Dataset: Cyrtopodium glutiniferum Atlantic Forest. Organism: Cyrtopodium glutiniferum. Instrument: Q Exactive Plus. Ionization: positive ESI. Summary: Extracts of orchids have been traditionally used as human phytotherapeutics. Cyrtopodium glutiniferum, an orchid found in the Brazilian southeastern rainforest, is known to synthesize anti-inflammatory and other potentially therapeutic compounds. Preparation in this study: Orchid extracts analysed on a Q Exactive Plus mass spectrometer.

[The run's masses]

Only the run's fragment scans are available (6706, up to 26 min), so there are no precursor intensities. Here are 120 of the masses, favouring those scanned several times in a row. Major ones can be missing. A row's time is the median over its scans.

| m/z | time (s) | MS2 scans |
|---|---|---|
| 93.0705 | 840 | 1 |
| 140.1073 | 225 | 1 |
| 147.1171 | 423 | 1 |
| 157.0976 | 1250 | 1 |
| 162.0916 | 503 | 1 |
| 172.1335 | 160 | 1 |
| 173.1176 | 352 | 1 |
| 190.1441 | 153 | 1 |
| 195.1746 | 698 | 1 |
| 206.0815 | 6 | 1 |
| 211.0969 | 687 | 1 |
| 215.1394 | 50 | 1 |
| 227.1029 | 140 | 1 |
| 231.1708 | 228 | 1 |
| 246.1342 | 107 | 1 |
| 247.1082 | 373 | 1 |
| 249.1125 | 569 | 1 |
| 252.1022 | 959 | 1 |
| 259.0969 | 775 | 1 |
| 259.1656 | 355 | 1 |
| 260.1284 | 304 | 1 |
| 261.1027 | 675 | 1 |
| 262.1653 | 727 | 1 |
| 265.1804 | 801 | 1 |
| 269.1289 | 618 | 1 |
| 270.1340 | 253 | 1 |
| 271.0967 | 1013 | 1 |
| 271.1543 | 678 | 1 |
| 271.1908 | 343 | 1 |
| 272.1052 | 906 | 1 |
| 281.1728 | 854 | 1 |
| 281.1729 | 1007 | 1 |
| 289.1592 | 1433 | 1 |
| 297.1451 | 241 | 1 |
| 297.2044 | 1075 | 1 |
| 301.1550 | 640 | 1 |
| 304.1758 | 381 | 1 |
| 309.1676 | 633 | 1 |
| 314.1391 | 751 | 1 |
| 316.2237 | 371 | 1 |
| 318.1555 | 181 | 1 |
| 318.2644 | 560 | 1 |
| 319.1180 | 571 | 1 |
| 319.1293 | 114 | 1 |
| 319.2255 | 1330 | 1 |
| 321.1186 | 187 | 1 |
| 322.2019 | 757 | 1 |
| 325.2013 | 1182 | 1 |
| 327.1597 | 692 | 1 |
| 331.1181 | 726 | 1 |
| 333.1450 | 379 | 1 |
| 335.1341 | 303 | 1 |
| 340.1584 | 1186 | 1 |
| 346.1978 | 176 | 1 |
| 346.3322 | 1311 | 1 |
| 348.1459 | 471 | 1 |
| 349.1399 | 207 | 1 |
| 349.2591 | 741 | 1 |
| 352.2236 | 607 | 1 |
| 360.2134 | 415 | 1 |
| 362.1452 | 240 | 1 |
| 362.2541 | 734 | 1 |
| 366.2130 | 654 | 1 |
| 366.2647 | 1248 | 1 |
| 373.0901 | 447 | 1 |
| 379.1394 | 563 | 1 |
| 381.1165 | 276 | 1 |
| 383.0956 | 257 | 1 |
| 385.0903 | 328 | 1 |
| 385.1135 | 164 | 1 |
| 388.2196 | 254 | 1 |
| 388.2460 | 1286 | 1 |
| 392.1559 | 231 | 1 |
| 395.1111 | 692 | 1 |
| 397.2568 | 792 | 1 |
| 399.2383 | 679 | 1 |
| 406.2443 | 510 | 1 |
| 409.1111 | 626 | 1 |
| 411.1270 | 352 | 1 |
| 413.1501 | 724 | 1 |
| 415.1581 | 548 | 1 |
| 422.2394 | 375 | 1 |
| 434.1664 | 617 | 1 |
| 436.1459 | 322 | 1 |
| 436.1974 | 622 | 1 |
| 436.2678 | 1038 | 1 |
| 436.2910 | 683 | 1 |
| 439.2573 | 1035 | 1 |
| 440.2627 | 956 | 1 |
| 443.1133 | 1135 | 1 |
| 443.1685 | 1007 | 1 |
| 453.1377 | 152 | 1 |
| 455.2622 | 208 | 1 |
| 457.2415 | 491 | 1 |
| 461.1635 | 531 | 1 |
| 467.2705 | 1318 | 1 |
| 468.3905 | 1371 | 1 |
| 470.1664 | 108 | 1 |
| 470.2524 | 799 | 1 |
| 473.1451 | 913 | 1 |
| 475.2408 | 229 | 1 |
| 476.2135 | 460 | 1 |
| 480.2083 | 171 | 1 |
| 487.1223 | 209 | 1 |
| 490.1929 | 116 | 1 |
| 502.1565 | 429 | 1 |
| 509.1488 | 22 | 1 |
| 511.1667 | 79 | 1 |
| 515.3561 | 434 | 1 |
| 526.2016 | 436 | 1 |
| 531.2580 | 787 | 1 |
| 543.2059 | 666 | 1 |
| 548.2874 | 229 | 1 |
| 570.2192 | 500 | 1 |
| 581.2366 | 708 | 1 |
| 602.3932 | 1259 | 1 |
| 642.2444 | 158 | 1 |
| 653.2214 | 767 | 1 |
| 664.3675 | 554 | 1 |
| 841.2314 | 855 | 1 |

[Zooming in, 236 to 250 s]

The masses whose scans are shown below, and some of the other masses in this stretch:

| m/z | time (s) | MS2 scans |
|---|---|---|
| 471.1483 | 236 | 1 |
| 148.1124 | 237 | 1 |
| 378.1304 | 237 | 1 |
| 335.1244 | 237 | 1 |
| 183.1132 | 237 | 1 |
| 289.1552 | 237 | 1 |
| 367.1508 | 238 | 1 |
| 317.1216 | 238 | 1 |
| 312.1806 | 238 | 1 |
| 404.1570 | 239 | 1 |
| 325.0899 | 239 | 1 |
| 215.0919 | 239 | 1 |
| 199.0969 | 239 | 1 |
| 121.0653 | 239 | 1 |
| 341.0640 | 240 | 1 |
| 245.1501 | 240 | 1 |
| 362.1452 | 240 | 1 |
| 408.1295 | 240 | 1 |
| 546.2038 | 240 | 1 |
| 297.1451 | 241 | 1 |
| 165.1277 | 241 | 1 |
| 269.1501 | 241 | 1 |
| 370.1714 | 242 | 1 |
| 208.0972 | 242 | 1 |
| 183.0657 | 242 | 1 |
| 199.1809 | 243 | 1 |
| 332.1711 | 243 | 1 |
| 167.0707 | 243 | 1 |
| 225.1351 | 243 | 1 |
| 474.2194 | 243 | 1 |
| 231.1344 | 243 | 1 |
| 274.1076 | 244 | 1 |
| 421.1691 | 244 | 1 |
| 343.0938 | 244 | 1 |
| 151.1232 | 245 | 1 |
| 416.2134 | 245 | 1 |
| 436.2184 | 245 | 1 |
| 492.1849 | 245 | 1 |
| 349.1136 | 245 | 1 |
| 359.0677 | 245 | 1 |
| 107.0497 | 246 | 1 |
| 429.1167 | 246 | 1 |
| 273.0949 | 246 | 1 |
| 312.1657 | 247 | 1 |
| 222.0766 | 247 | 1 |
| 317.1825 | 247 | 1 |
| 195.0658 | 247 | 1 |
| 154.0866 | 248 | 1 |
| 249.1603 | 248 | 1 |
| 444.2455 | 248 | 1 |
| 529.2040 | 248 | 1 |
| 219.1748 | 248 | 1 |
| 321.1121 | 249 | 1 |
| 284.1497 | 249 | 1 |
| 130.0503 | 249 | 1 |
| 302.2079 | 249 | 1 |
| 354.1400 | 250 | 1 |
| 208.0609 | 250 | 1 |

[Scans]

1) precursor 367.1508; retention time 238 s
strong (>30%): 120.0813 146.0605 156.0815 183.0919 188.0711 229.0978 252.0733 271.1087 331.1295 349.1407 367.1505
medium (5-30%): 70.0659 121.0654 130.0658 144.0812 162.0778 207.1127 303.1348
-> Best ion formula, uncertain: C17H23N2O7+.
Peak assignments:
- 367.1505: C17H23N2O7+ (precursor)
- 349.1407: C17H21N2O6+ (H2O lost)
- 303.1348: C16H19N2O4+ (CH2O2 + H2O lost)
- 271.1087: C15H15N2O3+
- 229.0978: C13H13N2O2+
- 188.0711: C11H10NO2+
- 183.0919: C12H11N2+
- 162.0778: C6H12NO4+
- 156.0815: C11H10N+
- 146.0605: C9H8NO+
- 144.0812: C10H10N+
- 130.0658: C9H8N+
- 121.0654: C8H9O+
- 120.0813: C8H10N+
- 70.0659: C4H8N+

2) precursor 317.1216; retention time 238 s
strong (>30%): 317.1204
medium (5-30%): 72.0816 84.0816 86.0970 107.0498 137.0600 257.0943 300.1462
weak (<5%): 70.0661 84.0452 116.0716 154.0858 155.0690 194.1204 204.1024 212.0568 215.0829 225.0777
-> Best ion formula, uncertain: C17H18NO5+. What was isolated is the M+1 isotope of that ion.

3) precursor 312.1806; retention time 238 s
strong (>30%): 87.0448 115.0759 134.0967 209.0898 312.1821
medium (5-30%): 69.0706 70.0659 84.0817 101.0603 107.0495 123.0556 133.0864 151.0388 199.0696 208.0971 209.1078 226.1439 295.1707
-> Small ions: 134.0967 C9H12N+, 133.0864 C6H13O3+, 123.0556 C6H7N2O+, 115.0759 C6H11O2+, 107.0495 C7H7O+, 101.0603 C5H9O2+, 87.0448 C4H7O2+, 84.0817 C5H10N+, 70.0659 C4H8N+, 69.0706 C5H9+. Commonly read as 133.0864 (polyethylene glycol unit), 84.0817 (lysine or pipecolate immonium), though other structures fit.

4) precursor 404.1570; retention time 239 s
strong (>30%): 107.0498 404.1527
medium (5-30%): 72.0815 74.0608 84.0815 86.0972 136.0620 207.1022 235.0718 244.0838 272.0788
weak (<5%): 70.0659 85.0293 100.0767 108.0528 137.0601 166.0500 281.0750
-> [M+H]+ of C18H21N5O6; a weak lead is OCC1OC(n2cnc3c(NCc4ccc(O)cc4)ncnc32)C(O)C(O)C1O or something close to it.
Peak assignments:
- 272.0788: C12H10N5O3+
- 235.0718: C11H11N2O4+
- 207.1022: C12H15O3+
- 166.0500: C8H8NO3+
- 137.0601: C8H9O2+
- 107.0498: C7H7O+
- 100.0767: C5H10NO+
- 86.0972: C5H12N+
- 85.0293: C4H5O2+
- 84.0815: C5H10N+
- 74.0608: C3H8NO+
- 72.0815: C4H10N+
- 70.0659: C4H8N+
Ranked candidates for C18H21N5O6 [M+H]+:
- OCC1OC(n2cnc3c(NCc4ccc(O)cc4)ncnc32)C(O)C(O)C1O, p=0.35
- OCC1OC(n2cnc3ncnc(NCc4ccc(O)cc4)c32)C(O)C(O)C1O, p=0.05
- none of these, p=0.60

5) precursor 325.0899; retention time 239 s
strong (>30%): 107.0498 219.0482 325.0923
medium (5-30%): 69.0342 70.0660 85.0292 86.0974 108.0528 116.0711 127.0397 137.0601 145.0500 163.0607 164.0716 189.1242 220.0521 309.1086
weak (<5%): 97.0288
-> Small ions: 163.0607 C6H11O5+, 145.0500 C6H9O4+, 127.0397 C6H7O3+, 116.0711 C5H10NO2+, 107.0498 C7H7O+, 97.0288 C5H5O2+, 86.0974 C5H12N+, 85.0292 C4H5O2+, 70.0660 C4H8N+, 69.0342 C4H5O+. Commonly read as 163.0607 (hexose oxonium), 70.0660 (proline immonium), though other structures fit.

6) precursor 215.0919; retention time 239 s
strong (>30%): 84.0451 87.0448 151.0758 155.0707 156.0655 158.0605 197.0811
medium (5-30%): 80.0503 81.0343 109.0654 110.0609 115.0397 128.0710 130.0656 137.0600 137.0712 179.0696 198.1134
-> Best ion formula, uncertain: C10H15O5+.
Peak assignments:
- 197.0811: C10H13O4+ (H2O lost)
- 155.0707: C8H11O3+ (C2H4O2 lost)
- 151.0758: C9H11O2+ (CH2O2 + H2O lost)
- 137.0600: C8H9O2+ (C2H6O3 lost)
- 115.0397: C5H7O3+
- 109.0654: C7H9O+
- 87.0448: C4H7O2+
- 81.0343: C5H5O+

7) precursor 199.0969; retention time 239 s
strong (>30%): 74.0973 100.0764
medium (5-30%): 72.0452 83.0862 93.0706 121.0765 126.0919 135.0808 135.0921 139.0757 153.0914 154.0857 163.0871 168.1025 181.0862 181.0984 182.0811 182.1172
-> Ion C10H15O4+, likely [M+H]+ of C10H14O4; structure open. Some main peaks are unassigned, so the spectrum may be mixed.

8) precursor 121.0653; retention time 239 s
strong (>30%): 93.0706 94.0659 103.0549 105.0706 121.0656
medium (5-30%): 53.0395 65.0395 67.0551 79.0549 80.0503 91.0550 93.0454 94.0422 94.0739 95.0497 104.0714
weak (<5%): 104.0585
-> The ion is C8H9O+.
Peak assignments:
- 121.0656: C8H9O+ (precursor)
- 103.0549: C8H7+ (H2O lost)
- 95.0497: C6H7O+ (C2H2 lost)
- 93.0706: C7H9+ (CO lost)
- 91.0550: C7H7+ (CH2O lost)
- 79.0549: C6H7+ (C2H2O lost)
- 67.0551: C5H7+ (C3H2O lost)
- 65.0395: C5H5+ (C3H4O lost)
- 53.0395: C4H5+ (C4H4O lost)

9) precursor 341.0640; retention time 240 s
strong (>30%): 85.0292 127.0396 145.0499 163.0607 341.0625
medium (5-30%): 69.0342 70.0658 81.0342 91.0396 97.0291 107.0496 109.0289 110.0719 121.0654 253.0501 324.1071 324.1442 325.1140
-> Formula candidates: C16H14NaO7+, score 0.41. Small ions: 163.0607 C6H11O5+, 127.0396 C6H7O3+, 121.0654 C8H9O+, 110.0719 C5H8N3+, 109.0289 C6H5O2+, 107.0496 C7H7O+, 97.0291 C5H5O2+, 91.0396 C3H7O3+, 85.0292 C4H5O2+, 81.0342 C5H5O+, 70.0658 C4H8N+, 69.0342 C4H5O+. Commonly read as 163.0607 (hexose oxonium), though other structures fit.

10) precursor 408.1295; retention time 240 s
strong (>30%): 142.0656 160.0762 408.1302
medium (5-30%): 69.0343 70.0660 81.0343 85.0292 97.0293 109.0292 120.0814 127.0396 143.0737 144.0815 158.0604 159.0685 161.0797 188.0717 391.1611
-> The ion is C19H22NO9+.
Peak assignments:
- 408.1302: C19H22NO9+ (precursor)
- 188.0717: C11H10NO2+
- 160.0762: C10H10NO+
- 159.0685: C10H9NO+•
- 158.0604: C10H8NO+
- 144.0815: C10H10N+
- 142.0656: C10H8N+
- 127.0396: C6H7O3+
- 120.0814: C8H10N+
- 109.0292: C6H5O2+
- 97.0293: C5H5O2+
- 85.0292: C4H5O2+
- 81.0343: C5H5O+
- 70.0660: C4H8N+
- 69.0343: C4H5O+

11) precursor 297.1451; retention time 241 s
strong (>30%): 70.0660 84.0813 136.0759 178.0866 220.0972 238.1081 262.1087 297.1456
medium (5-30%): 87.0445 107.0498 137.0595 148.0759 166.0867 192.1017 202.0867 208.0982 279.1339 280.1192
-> The ion is C14H21N2O5+.
Peak assignments:
- 297.1456: C14H21N2O5+ (precursor)
- 280.1192: C14H18NO5+ (NH3 lost)
- 262.1087: C14H16NO4+ (H2O + NH3 lost)
- 238.1081: C12H16NO4+ (C2H5NO lost)
- 220.0972: C12H14NO3+ (C2H7NO2 lost)
- 208.0982: C11H14NO3+ (C3H7NO2 lost)
- 202.0867: C12H12NO2+
- 178.0866: C10H12NO2+
- 166.0867: C9H12NO2+
- 148.0759: C9H10NO+
- 137.0595: C8H9O2+
- 136.0759: C8H10NO+
- 107.0498: C7H7O+
- 87.0445: C4H7O2+
- 84.0813: C5H10N+
- 70.0660: C4H8N+

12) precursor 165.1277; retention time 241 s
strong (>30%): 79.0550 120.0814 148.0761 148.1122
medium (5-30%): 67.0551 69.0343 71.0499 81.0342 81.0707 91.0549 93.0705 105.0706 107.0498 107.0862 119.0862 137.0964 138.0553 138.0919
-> Precursor loses C2H4 to 137.0964, C2H6O to 119.0862. Small ions: 137.0964 C9H13O+, 120.0814 C8H10N+, 119.0862 C9H11+, 107.0862 C8H11+, 107.0498 C7H7O+, 105.0706 C8H9+, 93.0705 C7H9+, 91.0549 C7H7+, 81.0707 C6H9+, 81.0342 C5H5O+, 79.0550 C6H7+, 71.0499 C4H7O+, 69.0343 C4H5O+. Commonly read as 120.0814 (phenylalanine immonium), 91.0549 (benzyl or tropylium), though other structures fit.

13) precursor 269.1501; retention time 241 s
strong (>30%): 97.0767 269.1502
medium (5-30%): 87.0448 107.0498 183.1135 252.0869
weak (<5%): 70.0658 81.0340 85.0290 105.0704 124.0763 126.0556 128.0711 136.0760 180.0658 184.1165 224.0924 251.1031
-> Best ion formula, uncertain: C13H21N2O4+.
Peak assignments:
- 269.1502: C13H21N2O4+ (precursor)
- 224.0924: C11H14NO4+ (C2H7N lost)
- 183.1135: C9H15N2O2+ (C4H6O2 lost)
- 180.0658: C9H10NO3+ (C4H11NO lost)
- 136.0760: C8H10NO+
- 128.0711: C6H10NO2+
- 126.0556: C6H8NO2+
- 124.0763: C7H10NO+
- 107.0498: C7H7O+
- 105.0704: C8H9+
- 97.0767: C5H9N2+
- 87.0448: C4H7O2+
- 85.0290: C4H5O2+
- 81.0340: C5H5O+
- 70.0658: C4H8N+

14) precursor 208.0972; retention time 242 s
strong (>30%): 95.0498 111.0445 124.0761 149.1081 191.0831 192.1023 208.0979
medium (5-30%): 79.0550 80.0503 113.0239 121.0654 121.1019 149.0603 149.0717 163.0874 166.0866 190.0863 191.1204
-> The ion is C11H14NO3+.
Peak assignments:
- 208.0979: C11H14NO3+ (precursor)
- 190.0863: C11H12NO2+ (H2O lost)
- 166.0866: C9H12NO2+ (C2H2O lost)
- 149.0603: C9H9O2+ (C2H5NO lost)
- 124.0761: C7H10NO+ (C4H4O2 lost)
- 121.1019: C9H13+ (C2HNO3 lost)
- 121.0654: C8H9O+ (C3H5NO2 lost)
- 113.0239: C5H5O3+ (C6H9N lost)
- 111.0445: C6H7O2+ (C5H7NO lost)
- 95.0498: C6H7O+
- 80.0503: C5H6N+
- 79.0550: C6H7+

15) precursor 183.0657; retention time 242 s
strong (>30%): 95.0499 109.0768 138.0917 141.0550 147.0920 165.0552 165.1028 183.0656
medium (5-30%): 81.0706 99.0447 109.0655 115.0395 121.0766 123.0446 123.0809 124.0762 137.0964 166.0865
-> Ion C9H11O4+, likely [M+H]+ of C9H10O4; structure open.
Peak assignments:
- 183.0656: C9H11O4+ (precursor)
- 165.0552: C9H9O3+ (H2O lost)
- 141.0550: C7H9O3+ (C2H2O lost)
- 123.0446: C7H7O2+ (C2H4O2 lost)
- 115.0395: C5H7O3+ (C4H4O lost)
- 109.0655: C7H9O+ (C2H2O3 lost)
- 99.0447: C5H7O2+ (C4H4O2 lost)
- 95.0499: C6H7O+ (C3H4O3 lost)
- 81.0706: C6H9+

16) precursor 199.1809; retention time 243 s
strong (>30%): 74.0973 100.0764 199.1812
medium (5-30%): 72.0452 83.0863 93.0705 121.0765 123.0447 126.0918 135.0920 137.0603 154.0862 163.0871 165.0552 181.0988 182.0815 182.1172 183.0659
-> Best ion formula, uncertain: C11H23N2O+.
Peak assignments:
- 199.1812: C11H23N2O+ (precursor)
- 126.0918: C7H12NO+ (C4H11N lost)
- 100.0764: C5H10NO+ (C6H13N lost)
- 93.0705: C7H9+
- 83.0863: C6H11+
- 74.0973: C4H12N+
- 72.0452: C3H6NO+

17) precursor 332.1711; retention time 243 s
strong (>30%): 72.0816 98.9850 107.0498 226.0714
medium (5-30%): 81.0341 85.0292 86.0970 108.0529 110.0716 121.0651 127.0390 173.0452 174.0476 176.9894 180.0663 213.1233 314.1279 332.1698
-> Best ion formula, uncertain: C15H26NO7+. The call may need more than this one scan.
Peak assignments:
- 332.1698: C15H26NO7+ (precursor)
- 180.0663: C9H10NO3+
- 173.0452: C7H9O5+
- 127.0390: C6H7O3+
- 121.0651: C8H9O+
- 107.0498: C7H7O+
- 85.0292: C4H5O2+
- 81.0341: C5H5O+

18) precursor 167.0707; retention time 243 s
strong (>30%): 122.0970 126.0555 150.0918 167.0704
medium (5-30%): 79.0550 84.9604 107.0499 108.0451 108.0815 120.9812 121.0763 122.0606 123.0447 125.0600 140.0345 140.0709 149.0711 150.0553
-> Best ion formula, uncertain: C9H11O3+. This scan alone may not settle the call. Some main peaks are unassigned, so the spectrum may be mixed.

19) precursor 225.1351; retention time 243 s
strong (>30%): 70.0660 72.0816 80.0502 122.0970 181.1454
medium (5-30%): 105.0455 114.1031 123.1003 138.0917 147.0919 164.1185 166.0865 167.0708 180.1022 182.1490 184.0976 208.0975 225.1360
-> Best ion formula, uncertain: C10H17N4O2+. The call may need more than this one scan.
Peak assignments:
- 225.1360: C10H17N4O2+ (precursor)
- 181.1454: C9H17N4+ (CO2 lost)
- 166.0865: C9H12NO2+ (CH5N3 lost)
- 164.1185: C9H14N3+ (CH3NO2 lost)
- 147.0919: C9H11N2+ (CH6N2O2 lost)
- 138.0917: C8H12NO+ (C2H5N3O lost)
- 122.0970: C8H12N+
- 114.1031: C5H12N3+
- 105.0455: C6H5N2+
- 80.0502: C5H6N+
- 72.0816: C4H10N+
- 70.0660: C4H8N+

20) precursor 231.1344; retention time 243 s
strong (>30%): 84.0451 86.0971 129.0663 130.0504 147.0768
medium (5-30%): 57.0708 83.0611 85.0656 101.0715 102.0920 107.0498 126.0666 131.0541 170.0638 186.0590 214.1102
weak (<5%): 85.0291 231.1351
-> [M+H]+ of C10H18N2O4; a weak lead is valerylglutamine, CCCCC(=O)NC(CCC(N)=O)C(=O)O or something close to it. Class: Carboxylic acids and derivatives.
Peak assignments:
- 231.1351: C10H19N2O4+ (precursor)
- 147.0768: C5H11N2O3+ (C5H8O lost)
- 130.0504: C5H8NO3+
- 129.0663: C5H9N2O2+
- 107.0498: C7H7O+
- 102.0920: C5H12NO+
- 101.0715: C4H9N2O+
- 86.0971: C5H12N+
- 85.0656: C5H9O+
- 85.0291: C4H5O2+
- 84.0451: C4H6NO+
- 83.0611: C4H7N2+
- 57.0708: C4H9+
Ranked candidates for C10H18N2O4 [M+H]+:
- valerylglutamine, CCCCC(=O)NC(CCC(N)=O)C(=O)O, p=0.08
- isovalerylglutamine, CC(C)CC(=O)NC(CCC(N)=O)C(=O)O, p=0.04
- none of these, p=0.88

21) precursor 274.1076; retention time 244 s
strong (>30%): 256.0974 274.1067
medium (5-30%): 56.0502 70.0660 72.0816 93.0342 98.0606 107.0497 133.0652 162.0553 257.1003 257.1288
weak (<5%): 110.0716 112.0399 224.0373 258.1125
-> Best ion formula, uncertain: C15H16NO4+.
Peak assignments:
- 274.1067: C15H16NO4+ (precursor)
- 256.0974: C15H14NO3+ (H2O lost)
- 162.0553: C9H8NO2+
- 133.0652: C9H9O+
- 112.0399: C5H6NO2+
- 107.0497: C7H7O+
- 98.0606: C5H8NO+
- 93.0342: C6H5O+
- 72.0816: C4H10N+
- 70.0660: C4H8N+
- 56.0502: C3H6N+

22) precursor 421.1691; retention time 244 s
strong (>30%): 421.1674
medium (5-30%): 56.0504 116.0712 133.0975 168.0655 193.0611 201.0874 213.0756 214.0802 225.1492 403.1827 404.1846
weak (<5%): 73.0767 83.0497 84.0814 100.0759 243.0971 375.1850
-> Small ions: 133.0975 C5H13N2O2+, 116.0712 C5H10NO2+, 100.0759 C5H10NO+, 84.0814 C5H10N+, 83.0497 C5H7O+, 73.0767 C3H9N2+. Commonly read as 84.0814 (lysine or pipecolate immonium), though other structures fit.

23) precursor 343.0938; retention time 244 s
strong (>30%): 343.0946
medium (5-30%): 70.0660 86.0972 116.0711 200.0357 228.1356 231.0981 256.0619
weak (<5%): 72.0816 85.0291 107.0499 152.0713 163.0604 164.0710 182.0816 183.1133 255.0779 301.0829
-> Ion C12H20N2NaO6S+, likely [M+Na]+ of C12H20N2O6S; structure open. Another ion of the same compound would help confirm this.
Peak assignments:
- 343.0946: C12H20N2NaO6S+ (precursor)
- 256.0619: C9H15NNaO4S+ (C3H5NO2 lost)
- 255.0779: C9H16N2NaO3S+ (C3H4O3 lost)
- 231.0981: C9H15N2O5+
- 200.0357: C6H11NNaO3S+
- 183.1133: C9H15N2O2+
- 182.0816: C9H12NO3+
- 164.0710: C9H10NO2+
- 163.0604: C6H11O5+
- 152.0713: C8H10NO2+
- 116.0711: C5H10NO2+
- 107.0499: C7H7O+
- 86.0972: C5H12N+
- 85.0291: C4H5O2+
- 72.0816: C4H10N+
- 70.0660: C4H8N+

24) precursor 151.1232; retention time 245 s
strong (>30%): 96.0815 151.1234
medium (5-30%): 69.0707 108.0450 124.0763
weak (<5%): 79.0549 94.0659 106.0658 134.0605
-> The ion is C9H15N2+.
Peak assignments:
- 151.1234: C9H15N2+ (precursor)
- 106.0658: C7H8N+ (C2H7N lost)
- 96.0815: C6H10N+ (C3H5N lost)
- 94.0659: C6H8N+ (C3H7N lost)
- 79.0549: C6H7+ (C3H8N2 lost)
- 69.0707: C5H9+ (C4H6N2 lost)

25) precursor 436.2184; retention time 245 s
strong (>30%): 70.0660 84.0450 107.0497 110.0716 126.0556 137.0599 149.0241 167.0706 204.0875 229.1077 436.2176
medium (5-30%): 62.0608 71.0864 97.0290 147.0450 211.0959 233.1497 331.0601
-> Small ions: 126.0556 C6H8NO2+, 110.0716 C5H8N3+, 107.0497 C7H7O+, 97.0290 C5H5O2+, 84.0450 C4H6NO+, 70.0660 C4H8N+, 62.0608 C2H8NO+. Commonly read as 110.0716 (histidine immonium), 84.0450 (glutamate or glutamine fragment), 70.0660 (proline immonium), though other structures fit.

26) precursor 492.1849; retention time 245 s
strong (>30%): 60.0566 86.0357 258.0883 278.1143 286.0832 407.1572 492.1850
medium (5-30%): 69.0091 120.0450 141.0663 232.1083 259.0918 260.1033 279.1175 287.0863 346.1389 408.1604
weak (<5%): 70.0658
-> Small ions: 141.0663 C6H9N2O2+, 69.0091 C2HN2O+.

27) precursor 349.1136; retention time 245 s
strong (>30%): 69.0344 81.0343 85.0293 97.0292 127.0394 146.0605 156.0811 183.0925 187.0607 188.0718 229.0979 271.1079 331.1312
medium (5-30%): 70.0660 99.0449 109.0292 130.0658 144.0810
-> Precursor loses C6H10O5 to 187.0607. Small ions: 156.0811 C11H10N+, 146.0605 C9H8NO+, 130.0658 C9H8N+, 127.0394 C6H7O3+, 109.0292 C6H5O2+, 99.0449 C5H7O2+, 97.0292 C5H5O2+, 85.0293 C4H5O2+, 81.0343 C5H5O+. Commonly read as 130.0658 (indole methylene), though other structures fit.

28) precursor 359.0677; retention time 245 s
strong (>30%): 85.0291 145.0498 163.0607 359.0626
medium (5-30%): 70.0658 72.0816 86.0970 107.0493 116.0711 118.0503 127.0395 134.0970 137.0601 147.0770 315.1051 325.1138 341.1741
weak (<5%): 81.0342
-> Comes out with scan 23, and the two masses fit one molecule, C12H20N2O6S, as [M+Na]+ there and [M+K]+ here. From this scan alone: Formula candidates: C15H16N2NaO5S+, score 0.18. Small ions: 147.0770 C5H11N2O3+, 134.0970 C9H12N+, 127.0395 C6H7O3+, 118.0503 C4H8NO3+, 116.0711 C5H10NO2+, 107.0493 C7H7O+, 86.0970 C5H12N+, 85.0291 C4H5O2+, 81.0342 C5H5O+, 72.0816 C4H10N+, 70.0658 C4H8N+. Commonly read as 86.0970 (leucine or isoleucine immonium), though other structures fit.

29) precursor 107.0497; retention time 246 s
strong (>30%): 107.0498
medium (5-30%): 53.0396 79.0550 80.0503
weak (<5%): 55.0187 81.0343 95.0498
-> The ion is C7H7O+.
Peak assignments:
- 107.0498: C7H7O+ (precursor)
- 81.0343: C5H5O+ (C2H2 lost)
- 79.0550: C6H7+ (CO lost)
- 55.0187: C3H3O+ (C4H4 lost)
- 53.0396: C4H5+ (C3H2O lost)

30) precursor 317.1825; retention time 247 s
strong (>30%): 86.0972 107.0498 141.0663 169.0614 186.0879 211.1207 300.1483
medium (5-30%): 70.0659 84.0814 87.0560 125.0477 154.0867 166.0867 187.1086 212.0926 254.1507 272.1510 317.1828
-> Ion C13H25N4O5+, likely [M+H]+ of C13H24N4O5; structure open.
Peak assignments:
- 317.1828: C13H25N4O5+ (precursor)
- 254.1507: C12H20N3O3+ (CH5NO2 lost)
- 212.0926: C10H14NO4+
- 211.1207: C9H15N4O2+
- 187.1086: C8H15N2O3+
- 186.0879: C7H12N3O3+
- 169.0614: C7H9N2O3+
- 166.0867: C9H12NO2+
- 154.0867: C8H12NO2+
- 141.0663: C6H9N2O2+
- 125.0477: C6H7NO2+•
- 107.0498: C7H7O+
- 87.0560: C3H7N2O+
- 86.0972: C5H12N+
- 84.0814: C5H10N+
- 70.0659: C4H8N+
Ranked candidates for C13H24N4O5 [M+H]+:
- Ala-Asn-Ile, CCC(C)C(NC(=O)C(CC(N)=O)NC(=O)C(C)N)C(=O)O, p=0.12
- none of these, p=0.88

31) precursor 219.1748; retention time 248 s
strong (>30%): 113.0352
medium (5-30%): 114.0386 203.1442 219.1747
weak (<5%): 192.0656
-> The ion is C15H23O+. This scan alone may not settle the call. Some main peaks are unassigned, so the spectrum may be mixed.

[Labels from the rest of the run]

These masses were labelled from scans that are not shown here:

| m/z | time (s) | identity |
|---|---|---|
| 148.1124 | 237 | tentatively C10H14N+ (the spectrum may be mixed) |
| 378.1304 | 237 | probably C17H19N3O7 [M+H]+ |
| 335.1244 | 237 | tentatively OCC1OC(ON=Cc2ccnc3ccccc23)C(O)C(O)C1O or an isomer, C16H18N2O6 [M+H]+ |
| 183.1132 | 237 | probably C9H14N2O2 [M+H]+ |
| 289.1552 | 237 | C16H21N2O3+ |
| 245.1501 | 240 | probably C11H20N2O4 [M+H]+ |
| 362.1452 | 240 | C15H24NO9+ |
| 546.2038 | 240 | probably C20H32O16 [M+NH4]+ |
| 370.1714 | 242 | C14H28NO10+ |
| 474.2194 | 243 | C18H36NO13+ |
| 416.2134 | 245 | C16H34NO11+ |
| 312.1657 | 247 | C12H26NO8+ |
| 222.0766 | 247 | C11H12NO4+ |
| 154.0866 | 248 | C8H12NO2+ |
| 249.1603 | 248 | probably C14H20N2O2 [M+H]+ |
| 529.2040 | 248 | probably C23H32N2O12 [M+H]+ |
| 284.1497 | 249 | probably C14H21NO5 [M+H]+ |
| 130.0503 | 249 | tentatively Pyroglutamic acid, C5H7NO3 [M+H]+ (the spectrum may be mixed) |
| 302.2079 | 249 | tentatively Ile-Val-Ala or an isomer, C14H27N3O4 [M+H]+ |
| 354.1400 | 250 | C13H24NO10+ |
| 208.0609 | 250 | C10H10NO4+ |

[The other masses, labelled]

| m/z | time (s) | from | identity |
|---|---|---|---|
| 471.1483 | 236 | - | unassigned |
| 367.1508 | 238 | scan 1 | tentatively C17H23N2O7+ |
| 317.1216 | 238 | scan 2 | perhaps an isotope peak of C17H18NO5+ |
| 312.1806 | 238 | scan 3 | unassigned |
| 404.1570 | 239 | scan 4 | tentatively OCC1OC(n2cnc3c(NCc4ccc(O)cc4)ncnc32)C(O)C(O)C1O or an isomer, C18H21N5O6 [M+H]+ |
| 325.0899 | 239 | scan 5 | unassigned |
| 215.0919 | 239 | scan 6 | tentatively C10H15O5+ |
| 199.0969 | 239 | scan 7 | probably C10H14O4 [M+H]+ (the spectrum may be mixed) |
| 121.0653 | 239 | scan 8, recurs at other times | C8H9O+ (perhaps background, or a peak's tail) |
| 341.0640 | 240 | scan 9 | unassigned |
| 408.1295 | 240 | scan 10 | C19H22NO9+ |
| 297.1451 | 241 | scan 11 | C14H21N2O5+ |
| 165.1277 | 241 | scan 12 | unassigned |
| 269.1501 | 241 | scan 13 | tentatively C13H21N2O4+ |
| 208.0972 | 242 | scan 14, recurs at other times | C11H14NO3+ (perhaps background, or a peak's tail) |
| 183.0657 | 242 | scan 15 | probably C9H10O4 [M+H]+ |
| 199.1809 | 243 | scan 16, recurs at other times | tentatively C11H23N2O+ (perhaps background, or a peak's tail) |
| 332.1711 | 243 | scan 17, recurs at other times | tentatively C15H26NO7+ (perhaps background, or a peak's tail) |
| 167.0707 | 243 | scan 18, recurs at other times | tentatively C9H11O3+ (the spectrum may be mixed) (perhaps background, or a peak's tail) |
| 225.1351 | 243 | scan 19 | tentatively C10H17N4O2+ |
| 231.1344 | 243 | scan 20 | tentatively valerylglutamine or an isomer, C10H18N2O4 [M+H]+ |
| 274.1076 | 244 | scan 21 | tentatively C15H16NO4+ |
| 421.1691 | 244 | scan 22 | unassigned |
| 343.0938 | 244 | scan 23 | probably C12H20N2O6S [M+Na]+ |
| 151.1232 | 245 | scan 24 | C9H15N2+ |
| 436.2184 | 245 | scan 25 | unassigned |
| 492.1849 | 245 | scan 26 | unassigned |
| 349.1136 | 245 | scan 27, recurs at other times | unassigned (perhaps background, or a peak's tail) |
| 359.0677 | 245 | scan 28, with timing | probably [M+K]+ of the molecule that gives 343.0938 (C12H20N2O6S) |
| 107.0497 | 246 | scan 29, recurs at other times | C7H7O+ (perhaps background, or a peak's tail) |
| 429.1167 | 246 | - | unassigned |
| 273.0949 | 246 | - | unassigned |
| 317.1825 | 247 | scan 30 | probably C13H24N4O5 [M+H]+ |
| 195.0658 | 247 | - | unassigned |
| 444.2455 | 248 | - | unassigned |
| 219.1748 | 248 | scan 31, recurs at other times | probably C15H23O+ (the spectrum may be mixed) (perhaps background, or a peak's tail) |
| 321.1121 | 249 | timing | probably [M+H]+ of the molecule that gives 343.0938 (C12H20N2O6S) |

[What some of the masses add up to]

- At 244 s, 3 masses probably come from one molecule, C12H20N2O6S: 343.0938 [M+Na]+, 321.1121 [M+H]+ and 359.0677 [M+K]+.